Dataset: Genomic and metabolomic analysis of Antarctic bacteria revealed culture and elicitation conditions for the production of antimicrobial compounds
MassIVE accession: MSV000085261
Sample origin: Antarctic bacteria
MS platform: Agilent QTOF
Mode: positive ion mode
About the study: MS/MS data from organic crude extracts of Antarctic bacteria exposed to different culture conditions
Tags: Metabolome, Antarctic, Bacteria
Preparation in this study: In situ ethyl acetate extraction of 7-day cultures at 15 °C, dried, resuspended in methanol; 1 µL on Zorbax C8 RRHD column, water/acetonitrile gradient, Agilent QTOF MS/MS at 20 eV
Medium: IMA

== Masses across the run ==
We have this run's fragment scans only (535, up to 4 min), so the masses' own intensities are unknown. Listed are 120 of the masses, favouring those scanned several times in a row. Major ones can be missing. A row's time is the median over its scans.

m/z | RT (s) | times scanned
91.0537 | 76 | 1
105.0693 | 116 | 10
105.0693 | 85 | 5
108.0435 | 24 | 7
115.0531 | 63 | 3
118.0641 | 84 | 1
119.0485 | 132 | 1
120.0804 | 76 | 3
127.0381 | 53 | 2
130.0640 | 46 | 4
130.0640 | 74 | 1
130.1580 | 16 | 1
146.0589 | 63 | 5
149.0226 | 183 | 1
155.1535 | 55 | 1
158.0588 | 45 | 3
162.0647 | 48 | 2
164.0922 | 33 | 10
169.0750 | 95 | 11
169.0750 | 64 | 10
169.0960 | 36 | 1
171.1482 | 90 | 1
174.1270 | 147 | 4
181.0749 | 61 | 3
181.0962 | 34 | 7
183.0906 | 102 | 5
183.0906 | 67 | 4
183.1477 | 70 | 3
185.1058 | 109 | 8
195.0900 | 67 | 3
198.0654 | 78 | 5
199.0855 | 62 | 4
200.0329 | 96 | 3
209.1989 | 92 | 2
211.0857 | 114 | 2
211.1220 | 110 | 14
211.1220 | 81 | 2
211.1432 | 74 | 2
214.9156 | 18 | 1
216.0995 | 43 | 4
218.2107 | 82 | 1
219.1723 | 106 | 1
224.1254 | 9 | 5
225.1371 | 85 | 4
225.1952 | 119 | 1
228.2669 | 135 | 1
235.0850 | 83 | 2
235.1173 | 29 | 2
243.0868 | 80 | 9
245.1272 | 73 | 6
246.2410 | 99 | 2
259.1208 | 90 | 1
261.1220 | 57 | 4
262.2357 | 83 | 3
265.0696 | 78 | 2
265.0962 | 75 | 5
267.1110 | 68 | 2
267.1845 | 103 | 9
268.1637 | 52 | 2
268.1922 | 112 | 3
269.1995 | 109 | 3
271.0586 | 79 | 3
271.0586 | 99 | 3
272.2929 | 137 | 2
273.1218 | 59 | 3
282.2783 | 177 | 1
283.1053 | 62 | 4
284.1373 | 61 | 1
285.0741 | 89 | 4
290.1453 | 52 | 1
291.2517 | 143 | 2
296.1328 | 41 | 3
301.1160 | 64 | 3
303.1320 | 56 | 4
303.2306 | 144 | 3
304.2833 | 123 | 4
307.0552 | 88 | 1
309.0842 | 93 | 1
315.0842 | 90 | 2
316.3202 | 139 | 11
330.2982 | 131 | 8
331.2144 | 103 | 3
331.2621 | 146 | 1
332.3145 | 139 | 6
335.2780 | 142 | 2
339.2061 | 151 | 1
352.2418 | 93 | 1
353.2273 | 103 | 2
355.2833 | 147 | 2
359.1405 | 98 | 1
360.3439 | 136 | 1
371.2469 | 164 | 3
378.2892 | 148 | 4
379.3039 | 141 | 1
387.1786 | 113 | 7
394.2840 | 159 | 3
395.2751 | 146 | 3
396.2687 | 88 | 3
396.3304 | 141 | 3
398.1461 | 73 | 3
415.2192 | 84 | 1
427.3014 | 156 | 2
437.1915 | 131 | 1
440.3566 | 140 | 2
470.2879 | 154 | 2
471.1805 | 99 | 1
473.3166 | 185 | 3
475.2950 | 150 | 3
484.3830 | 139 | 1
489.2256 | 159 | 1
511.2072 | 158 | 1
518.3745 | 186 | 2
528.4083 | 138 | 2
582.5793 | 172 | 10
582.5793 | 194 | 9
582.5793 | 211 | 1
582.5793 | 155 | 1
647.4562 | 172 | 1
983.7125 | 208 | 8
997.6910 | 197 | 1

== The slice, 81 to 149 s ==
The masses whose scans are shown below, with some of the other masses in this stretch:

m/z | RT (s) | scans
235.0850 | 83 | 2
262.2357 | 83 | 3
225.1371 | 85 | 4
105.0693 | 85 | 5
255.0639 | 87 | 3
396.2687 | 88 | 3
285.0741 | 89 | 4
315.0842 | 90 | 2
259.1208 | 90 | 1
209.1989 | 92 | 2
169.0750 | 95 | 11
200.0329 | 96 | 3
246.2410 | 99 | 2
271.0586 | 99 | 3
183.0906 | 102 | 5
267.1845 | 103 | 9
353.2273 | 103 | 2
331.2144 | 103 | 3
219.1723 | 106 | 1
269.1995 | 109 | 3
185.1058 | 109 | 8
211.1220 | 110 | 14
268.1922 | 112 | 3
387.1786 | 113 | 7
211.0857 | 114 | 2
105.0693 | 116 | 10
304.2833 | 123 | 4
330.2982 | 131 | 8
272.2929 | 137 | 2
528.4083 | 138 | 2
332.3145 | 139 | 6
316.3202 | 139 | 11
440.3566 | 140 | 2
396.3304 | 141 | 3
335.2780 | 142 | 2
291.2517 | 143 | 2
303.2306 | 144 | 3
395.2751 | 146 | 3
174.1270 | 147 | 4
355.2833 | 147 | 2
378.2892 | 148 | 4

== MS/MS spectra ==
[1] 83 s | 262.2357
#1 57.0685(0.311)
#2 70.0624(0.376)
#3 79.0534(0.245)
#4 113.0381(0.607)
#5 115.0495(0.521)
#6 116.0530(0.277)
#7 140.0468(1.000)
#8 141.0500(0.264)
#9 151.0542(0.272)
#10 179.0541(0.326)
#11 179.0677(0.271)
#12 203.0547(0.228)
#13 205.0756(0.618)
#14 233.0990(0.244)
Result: Ion formula probably C14H32NO3+. This scan alone may not settle the call. Some main peaks are unassigned, so the spectrum may be mixed.

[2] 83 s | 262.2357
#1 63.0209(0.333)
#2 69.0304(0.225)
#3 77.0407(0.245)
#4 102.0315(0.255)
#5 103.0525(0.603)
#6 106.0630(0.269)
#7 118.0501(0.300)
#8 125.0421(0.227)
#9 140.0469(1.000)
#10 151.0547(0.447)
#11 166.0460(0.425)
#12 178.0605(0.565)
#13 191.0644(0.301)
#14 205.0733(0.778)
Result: Ion formula probably C14H32NO3+. This scan alone may not settle the call. Some main peaks are unassigned, so the spectrum may be mixed.

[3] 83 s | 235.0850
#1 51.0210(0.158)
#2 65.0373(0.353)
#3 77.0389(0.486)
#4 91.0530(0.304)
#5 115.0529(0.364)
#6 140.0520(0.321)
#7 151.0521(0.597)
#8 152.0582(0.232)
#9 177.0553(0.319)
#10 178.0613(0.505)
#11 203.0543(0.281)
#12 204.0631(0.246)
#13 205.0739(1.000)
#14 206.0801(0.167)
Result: Composition C15H11N2O+; not identified further. This scan alone may not settle the call. Some main peaks are unassigned, so the spectrum may be mixed.

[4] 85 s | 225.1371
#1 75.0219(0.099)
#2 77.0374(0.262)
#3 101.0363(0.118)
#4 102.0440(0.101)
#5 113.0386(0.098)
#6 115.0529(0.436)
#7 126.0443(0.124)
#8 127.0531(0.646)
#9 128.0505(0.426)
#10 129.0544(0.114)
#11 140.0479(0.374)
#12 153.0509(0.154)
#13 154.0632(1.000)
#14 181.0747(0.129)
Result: Ion C15H17N2+, likely [M+H]+ of C15H16N2; structure open.
Peak formulas, by exact mass: 77.0374: C6H5+; 113.0386: C9H5+; 115.0529: C9H7+; 127.0531: C10H7+; 128.0505: C9H6N+; 140.0479: C10H6N+; 154.0632: C11H8N+; 181.0747: C12H9N2+
Ranked candidates for C15H16N2 [M+H]+: 1-butyl-9H-pyrido[3,4-b]indole, CCCCc1nccc2c1[nH]c1ccccc12 23%; 1-(2-methylpropyl)-9H-pyrido[3,4-b]indole, CC(C)Cc1nccc2c1[nH]c1ccccc12 17%; none of these 60%

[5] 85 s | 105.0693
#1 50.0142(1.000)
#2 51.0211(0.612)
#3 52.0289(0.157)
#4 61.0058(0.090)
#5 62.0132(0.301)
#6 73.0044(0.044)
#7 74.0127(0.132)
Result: Composition C8H9+; not identified further. This scan alone may not settle the call. Some main peaks are unassigned, so the spectrum may be mixed.

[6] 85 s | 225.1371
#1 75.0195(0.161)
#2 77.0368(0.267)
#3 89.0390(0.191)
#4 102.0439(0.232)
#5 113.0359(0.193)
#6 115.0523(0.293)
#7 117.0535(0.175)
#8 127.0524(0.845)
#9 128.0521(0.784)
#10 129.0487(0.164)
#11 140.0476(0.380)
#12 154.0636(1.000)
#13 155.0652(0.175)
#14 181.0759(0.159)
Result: Ion C15H17N2+, likely [M+H]+ of C15H16N2; structure open.
Peak formulas, by exact mass: 77.0368: C6H5+; 89.0390: C7H5+; 115.0523: C9H7+; 127.0524: C10H7+; 140.0476: C10H6N+; 154.0636: C11H8N+; 181.0759: C12H9N2+
Ranked candidates for C15H16N2 [M+H]+: 1-butyl-9H-pyrido[3,4-b]indole, CCCCc1nccc2c1[nH]c1ccccc12 23%; 1-(2-methylpropyl)-9H-pyrido[3,4-b]indole, CC(C)Cc1nccc2c1[nH]c1ccccc12 17%; none of these 60%

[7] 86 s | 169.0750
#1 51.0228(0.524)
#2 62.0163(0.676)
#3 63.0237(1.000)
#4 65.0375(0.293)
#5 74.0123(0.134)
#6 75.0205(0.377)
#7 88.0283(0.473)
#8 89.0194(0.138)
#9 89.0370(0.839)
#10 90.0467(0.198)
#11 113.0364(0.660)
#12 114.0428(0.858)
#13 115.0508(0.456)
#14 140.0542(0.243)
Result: Composition C11H9N2+; not identified further. This scan alone may not settle the call. Some main peaks are unassigned, so the spectrum may be mixed.

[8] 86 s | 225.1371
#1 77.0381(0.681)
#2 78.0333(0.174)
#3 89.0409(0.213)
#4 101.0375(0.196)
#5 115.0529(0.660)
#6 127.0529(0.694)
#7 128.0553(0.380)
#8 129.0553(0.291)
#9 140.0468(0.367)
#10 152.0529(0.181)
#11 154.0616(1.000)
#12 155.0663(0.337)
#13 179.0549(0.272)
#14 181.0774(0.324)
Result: Composition C15H17N2+; not identified further. This scan alone may not settle the call. Some main peaks are unassigned, so the spectrum may be mixed.

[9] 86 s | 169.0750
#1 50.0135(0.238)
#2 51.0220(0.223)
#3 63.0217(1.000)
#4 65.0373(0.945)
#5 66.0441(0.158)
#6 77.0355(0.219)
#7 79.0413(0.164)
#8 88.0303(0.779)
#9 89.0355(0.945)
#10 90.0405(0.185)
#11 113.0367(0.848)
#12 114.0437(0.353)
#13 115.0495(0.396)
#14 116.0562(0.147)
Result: Tentatively Norharman, c1ccc2c(c1)[nH]c1cnccc12 (C11H8N2, [M+H]+).
Peak formulas, by exact mass: 51.0220: C4H3+; 63.0217: C5H3+; 65.0373: C5H5+; 113.0367: C9H5+
Ranked candidates for C11H8N2 [M+H]+: Norharman, c1ccc2c(c1)[nH]c1cnccc12 52%; C1=Cc2c[nH]c3cccc(c23)C=N1 4%; none of these 44%

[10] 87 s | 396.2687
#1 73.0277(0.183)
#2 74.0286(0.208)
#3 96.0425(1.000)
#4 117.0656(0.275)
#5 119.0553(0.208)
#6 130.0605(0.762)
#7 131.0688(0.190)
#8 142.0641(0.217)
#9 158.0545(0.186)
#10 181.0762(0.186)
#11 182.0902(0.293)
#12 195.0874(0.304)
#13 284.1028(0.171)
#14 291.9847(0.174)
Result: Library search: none. No formula scored well. Fragments with one fitting formula: 73.0277 C3H5O2+.

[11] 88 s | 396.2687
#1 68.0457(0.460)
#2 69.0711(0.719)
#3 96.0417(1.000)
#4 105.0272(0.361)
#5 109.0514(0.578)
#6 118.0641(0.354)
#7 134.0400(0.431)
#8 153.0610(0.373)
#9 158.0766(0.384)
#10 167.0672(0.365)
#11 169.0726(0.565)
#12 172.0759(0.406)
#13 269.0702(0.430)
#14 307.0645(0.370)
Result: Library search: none. No formula scored well. Fragments with one fitting formula: 69.0711 C5H9+.

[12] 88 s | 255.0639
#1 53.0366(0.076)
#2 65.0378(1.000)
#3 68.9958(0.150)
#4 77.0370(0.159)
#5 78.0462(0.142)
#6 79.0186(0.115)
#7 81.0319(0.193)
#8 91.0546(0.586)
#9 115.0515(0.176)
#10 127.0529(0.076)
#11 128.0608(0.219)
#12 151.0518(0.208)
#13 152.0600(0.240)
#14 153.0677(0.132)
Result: Ion C15H11O4+, likely [M+H]+ of C15H10O4; structure open. This scan alone may not settle the call.
Peak formulas, by exact mass: 65.0378: C5H5+; 68.9958: C3HO2+; 77.0370: C6H5+; 79.0186: C5H3O+; 81.0319: C5H5O+; 91.0546: C7H7+; 127.0529: C10H7+
Ranked candidates for C15H10O4 [M+H]+: Chrysin, O=c1cc(-c2ccccc2)oc2cc(O)cc(O)c12 10%; Daidzein, O=c1c(-c2ccc(O)cc2)coc2cc(O)ccc12 8%; none of these 82%

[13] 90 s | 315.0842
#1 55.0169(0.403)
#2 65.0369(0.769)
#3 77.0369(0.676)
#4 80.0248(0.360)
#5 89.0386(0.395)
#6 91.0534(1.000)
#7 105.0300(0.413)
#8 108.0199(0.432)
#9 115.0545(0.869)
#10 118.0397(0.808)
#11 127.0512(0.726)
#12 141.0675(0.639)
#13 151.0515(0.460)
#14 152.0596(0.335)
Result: Ion formula probably C17H15O6+.
Peak formulas, by exact mass: 55.0169: C3H3O+; 65.0369: C5H5+; 77.0369: C6H5+; 89.0386: C7H5+; 91.0534: C7H7+; 115.0545: C9H7+

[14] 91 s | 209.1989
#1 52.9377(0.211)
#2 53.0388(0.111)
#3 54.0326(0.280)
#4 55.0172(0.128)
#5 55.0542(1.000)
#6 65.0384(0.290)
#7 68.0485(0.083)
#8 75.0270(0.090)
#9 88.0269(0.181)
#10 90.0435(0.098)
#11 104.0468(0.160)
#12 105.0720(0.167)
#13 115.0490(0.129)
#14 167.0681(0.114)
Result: Composition C13H25N2+; not identified further. This scan alone may not settle the call.
Peak formulas, by exact mass: 53.0388: C4H5+; 54.0326: C3H4N+; 55.0542: C4H7+; 65.0384: C5H5+; 68.0485: C4H6N+

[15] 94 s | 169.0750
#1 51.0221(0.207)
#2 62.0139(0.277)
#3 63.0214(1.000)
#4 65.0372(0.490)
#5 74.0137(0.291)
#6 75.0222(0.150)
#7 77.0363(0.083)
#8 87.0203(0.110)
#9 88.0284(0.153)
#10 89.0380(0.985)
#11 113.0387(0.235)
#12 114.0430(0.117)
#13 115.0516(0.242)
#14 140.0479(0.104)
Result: Tentatively Norharman, c1ccc2c(c1)[nH]c1cnccc12 (C11H8N2, [M+H]+).
Peak formulas, by exact mass: 51.0221: C4H3+; 63.0214: C5H3+; 65.0372: C5H5+; 89.0380: C7H5+; 113.0387: C9H5+; 140.0479: C10H6N+
Ranked candidates for C11H8N2 [M+H]+: Norharman, c1ccc2c(c1)[nH]c1cnccc12 53%; C1=Cc2c[nH]c3cccc(c23)C=N1 4%; none of these 43%

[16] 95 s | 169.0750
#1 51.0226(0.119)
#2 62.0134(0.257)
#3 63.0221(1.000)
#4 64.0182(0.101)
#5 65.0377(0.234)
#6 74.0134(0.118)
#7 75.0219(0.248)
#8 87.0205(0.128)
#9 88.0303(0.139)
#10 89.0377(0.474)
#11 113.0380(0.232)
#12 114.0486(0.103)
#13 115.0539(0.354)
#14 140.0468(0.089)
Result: Tentatively Norharman, c1ccc2c(c1)[nH]c1cnccc12 (C11H8N2, [M+H]+).
Peak formulas, by exact mass: 51.0226: C4H3+; 63.0221: C5H3+; 64.0182: C4H2N+; 65.0377: C5H5+; 89.0377: C7H5+; 113.0380: C9H5+; 115.0539: C9H7+
Ranked candidates for C11H8N2 [M+H]+: Norharman, c1ccc2c(c1)[nH]c1cnccc12 52%; C1=Cc2c[nH]c3cccc(c23)C=N1 4%; none of these 44%

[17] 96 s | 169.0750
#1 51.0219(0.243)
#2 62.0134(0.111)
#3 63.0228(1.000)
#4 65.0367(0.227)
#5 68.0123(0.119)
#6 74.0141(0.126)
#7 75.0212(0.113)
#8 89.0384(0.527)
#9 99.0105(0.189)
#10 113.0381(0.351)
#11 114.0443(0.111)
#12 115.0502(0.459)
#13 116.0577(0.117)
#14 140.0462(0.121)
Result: Tentatively Norharman, c1ccc2c(c1)[nH]c1cnccc12 (C11H8N2, [M+H]+).
Peak formulas, by exact mass: 51.0219: C4H3+; 63.0228: C5H3+; 65.0367: C5H5+; 89.0384: C7H5+; 113.0381: C9H5+
Ranked candidates for C11H8N2 [M+H]+: Norharman, c1ccc2c(c1)[nH]c1cnccc12 52%; C1=Cc2c[nH]c3cccc(c23)C=N1 4%; none of these 44%

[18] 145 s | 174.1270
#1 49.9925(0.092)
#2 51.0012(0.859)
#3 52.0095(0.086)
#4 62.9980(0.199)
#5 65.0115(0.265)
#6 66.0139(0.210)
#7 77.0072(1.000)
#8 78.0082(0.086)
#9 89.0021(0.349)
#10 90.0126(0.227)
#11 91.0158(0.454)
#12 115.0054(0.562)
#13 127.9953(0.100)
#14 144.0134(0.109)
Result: Composition C12H16N+; not identified further. This scan alone may not settle the call. Some main peaks are unassigned, so the spectrum may be mixed.

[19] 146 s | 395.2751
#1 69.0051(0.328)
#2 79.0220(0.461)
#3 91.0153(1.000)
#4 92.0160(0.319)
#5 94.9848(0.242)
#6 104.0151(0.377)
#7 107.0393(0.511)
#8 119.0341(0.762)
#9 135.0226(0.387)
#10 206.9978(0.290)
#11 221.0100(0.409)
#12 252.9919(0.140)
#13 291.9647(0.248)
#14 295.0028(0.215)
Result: Ion formula probably C23H39O5+. This scan alone may not settle the call. Some main peaks are unassigned, so the spectrum may be mixed.

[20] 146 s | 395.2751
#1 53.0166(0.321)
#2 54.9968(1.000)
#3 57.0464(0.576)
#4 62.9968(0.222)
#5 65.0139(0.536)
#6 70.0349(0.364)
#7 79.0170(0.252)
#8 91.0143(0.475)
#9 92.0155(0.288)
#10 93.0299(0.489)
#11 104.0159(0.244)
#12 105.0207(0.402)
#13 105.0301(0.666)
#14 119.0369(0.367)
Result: Ion formula probably C23H39O5+. This scan alone may not settle the call. Some main peaks are unassigned, so the spectrum may be mixed.

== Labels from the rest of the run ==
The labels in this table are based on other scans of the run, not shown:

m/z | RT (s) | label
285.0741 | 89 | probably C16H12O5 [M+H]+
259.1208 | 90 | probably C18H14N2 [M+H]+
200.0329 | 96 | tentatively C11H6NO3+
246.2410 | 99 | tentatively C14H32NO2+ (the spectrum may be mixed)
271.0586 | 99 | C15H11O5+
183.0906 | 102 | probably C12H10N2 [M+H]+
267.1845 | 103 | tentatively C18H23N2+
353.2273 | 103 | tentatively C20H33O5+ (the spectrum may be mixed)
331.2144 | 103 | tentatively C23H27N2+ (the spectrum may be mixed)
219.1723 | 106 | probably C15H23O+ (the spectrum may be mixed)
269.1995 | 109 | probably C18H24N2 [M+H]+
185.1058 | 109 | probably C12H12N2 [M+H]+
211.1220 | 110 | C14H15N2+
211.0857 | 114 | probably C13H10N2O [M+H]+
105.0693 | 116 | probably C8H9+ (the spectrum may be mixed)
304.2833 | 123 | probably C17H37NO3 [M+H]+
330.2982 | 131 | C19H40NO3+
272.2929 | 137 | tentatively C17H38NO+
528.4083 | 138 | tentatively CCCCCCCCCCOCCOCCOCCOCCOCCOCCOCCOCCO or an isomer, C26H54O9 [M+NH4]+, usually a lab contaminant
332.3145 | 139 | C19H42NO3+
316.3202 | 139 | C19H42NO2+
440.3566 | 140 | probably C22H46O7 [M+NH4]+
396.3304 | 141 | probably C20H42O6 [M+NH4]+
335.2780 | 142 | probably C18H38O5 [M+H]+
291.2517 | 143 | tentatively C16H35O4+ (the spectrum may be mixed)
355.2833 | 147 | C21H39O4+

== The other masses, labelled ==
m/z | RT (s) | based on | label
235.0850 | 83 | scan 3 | probably C15H11N2O+ (the spectrum may be mixed)
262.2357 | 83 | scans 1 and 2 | tentatively C14H32NO3+ (the spectrum may be mixed)
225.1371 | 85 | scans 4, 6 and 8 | probably C15H16N2 [M+H]+
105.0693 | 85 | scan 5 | probably C8H9+ (the spectrum may be mixed)
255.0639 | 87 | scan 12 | probably C15H10O4 [M+H]+
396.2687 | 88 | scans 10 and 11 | unknown
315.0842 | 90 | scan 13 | tentatively C17H15O6+
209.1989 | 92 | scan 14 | probably C13H25N2+
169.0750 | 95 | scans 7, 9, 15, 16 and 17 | tentatively Norharman, C11H8N2 [M+H]+
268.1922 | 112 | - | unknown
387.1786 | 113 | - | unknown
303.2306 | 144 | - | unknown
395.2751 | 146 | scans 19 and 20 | tentatively C23H39O5+ (the spectrum may be mixed)
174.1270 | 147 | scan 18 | probably C12H16N+ (the spectrum may be mixed)
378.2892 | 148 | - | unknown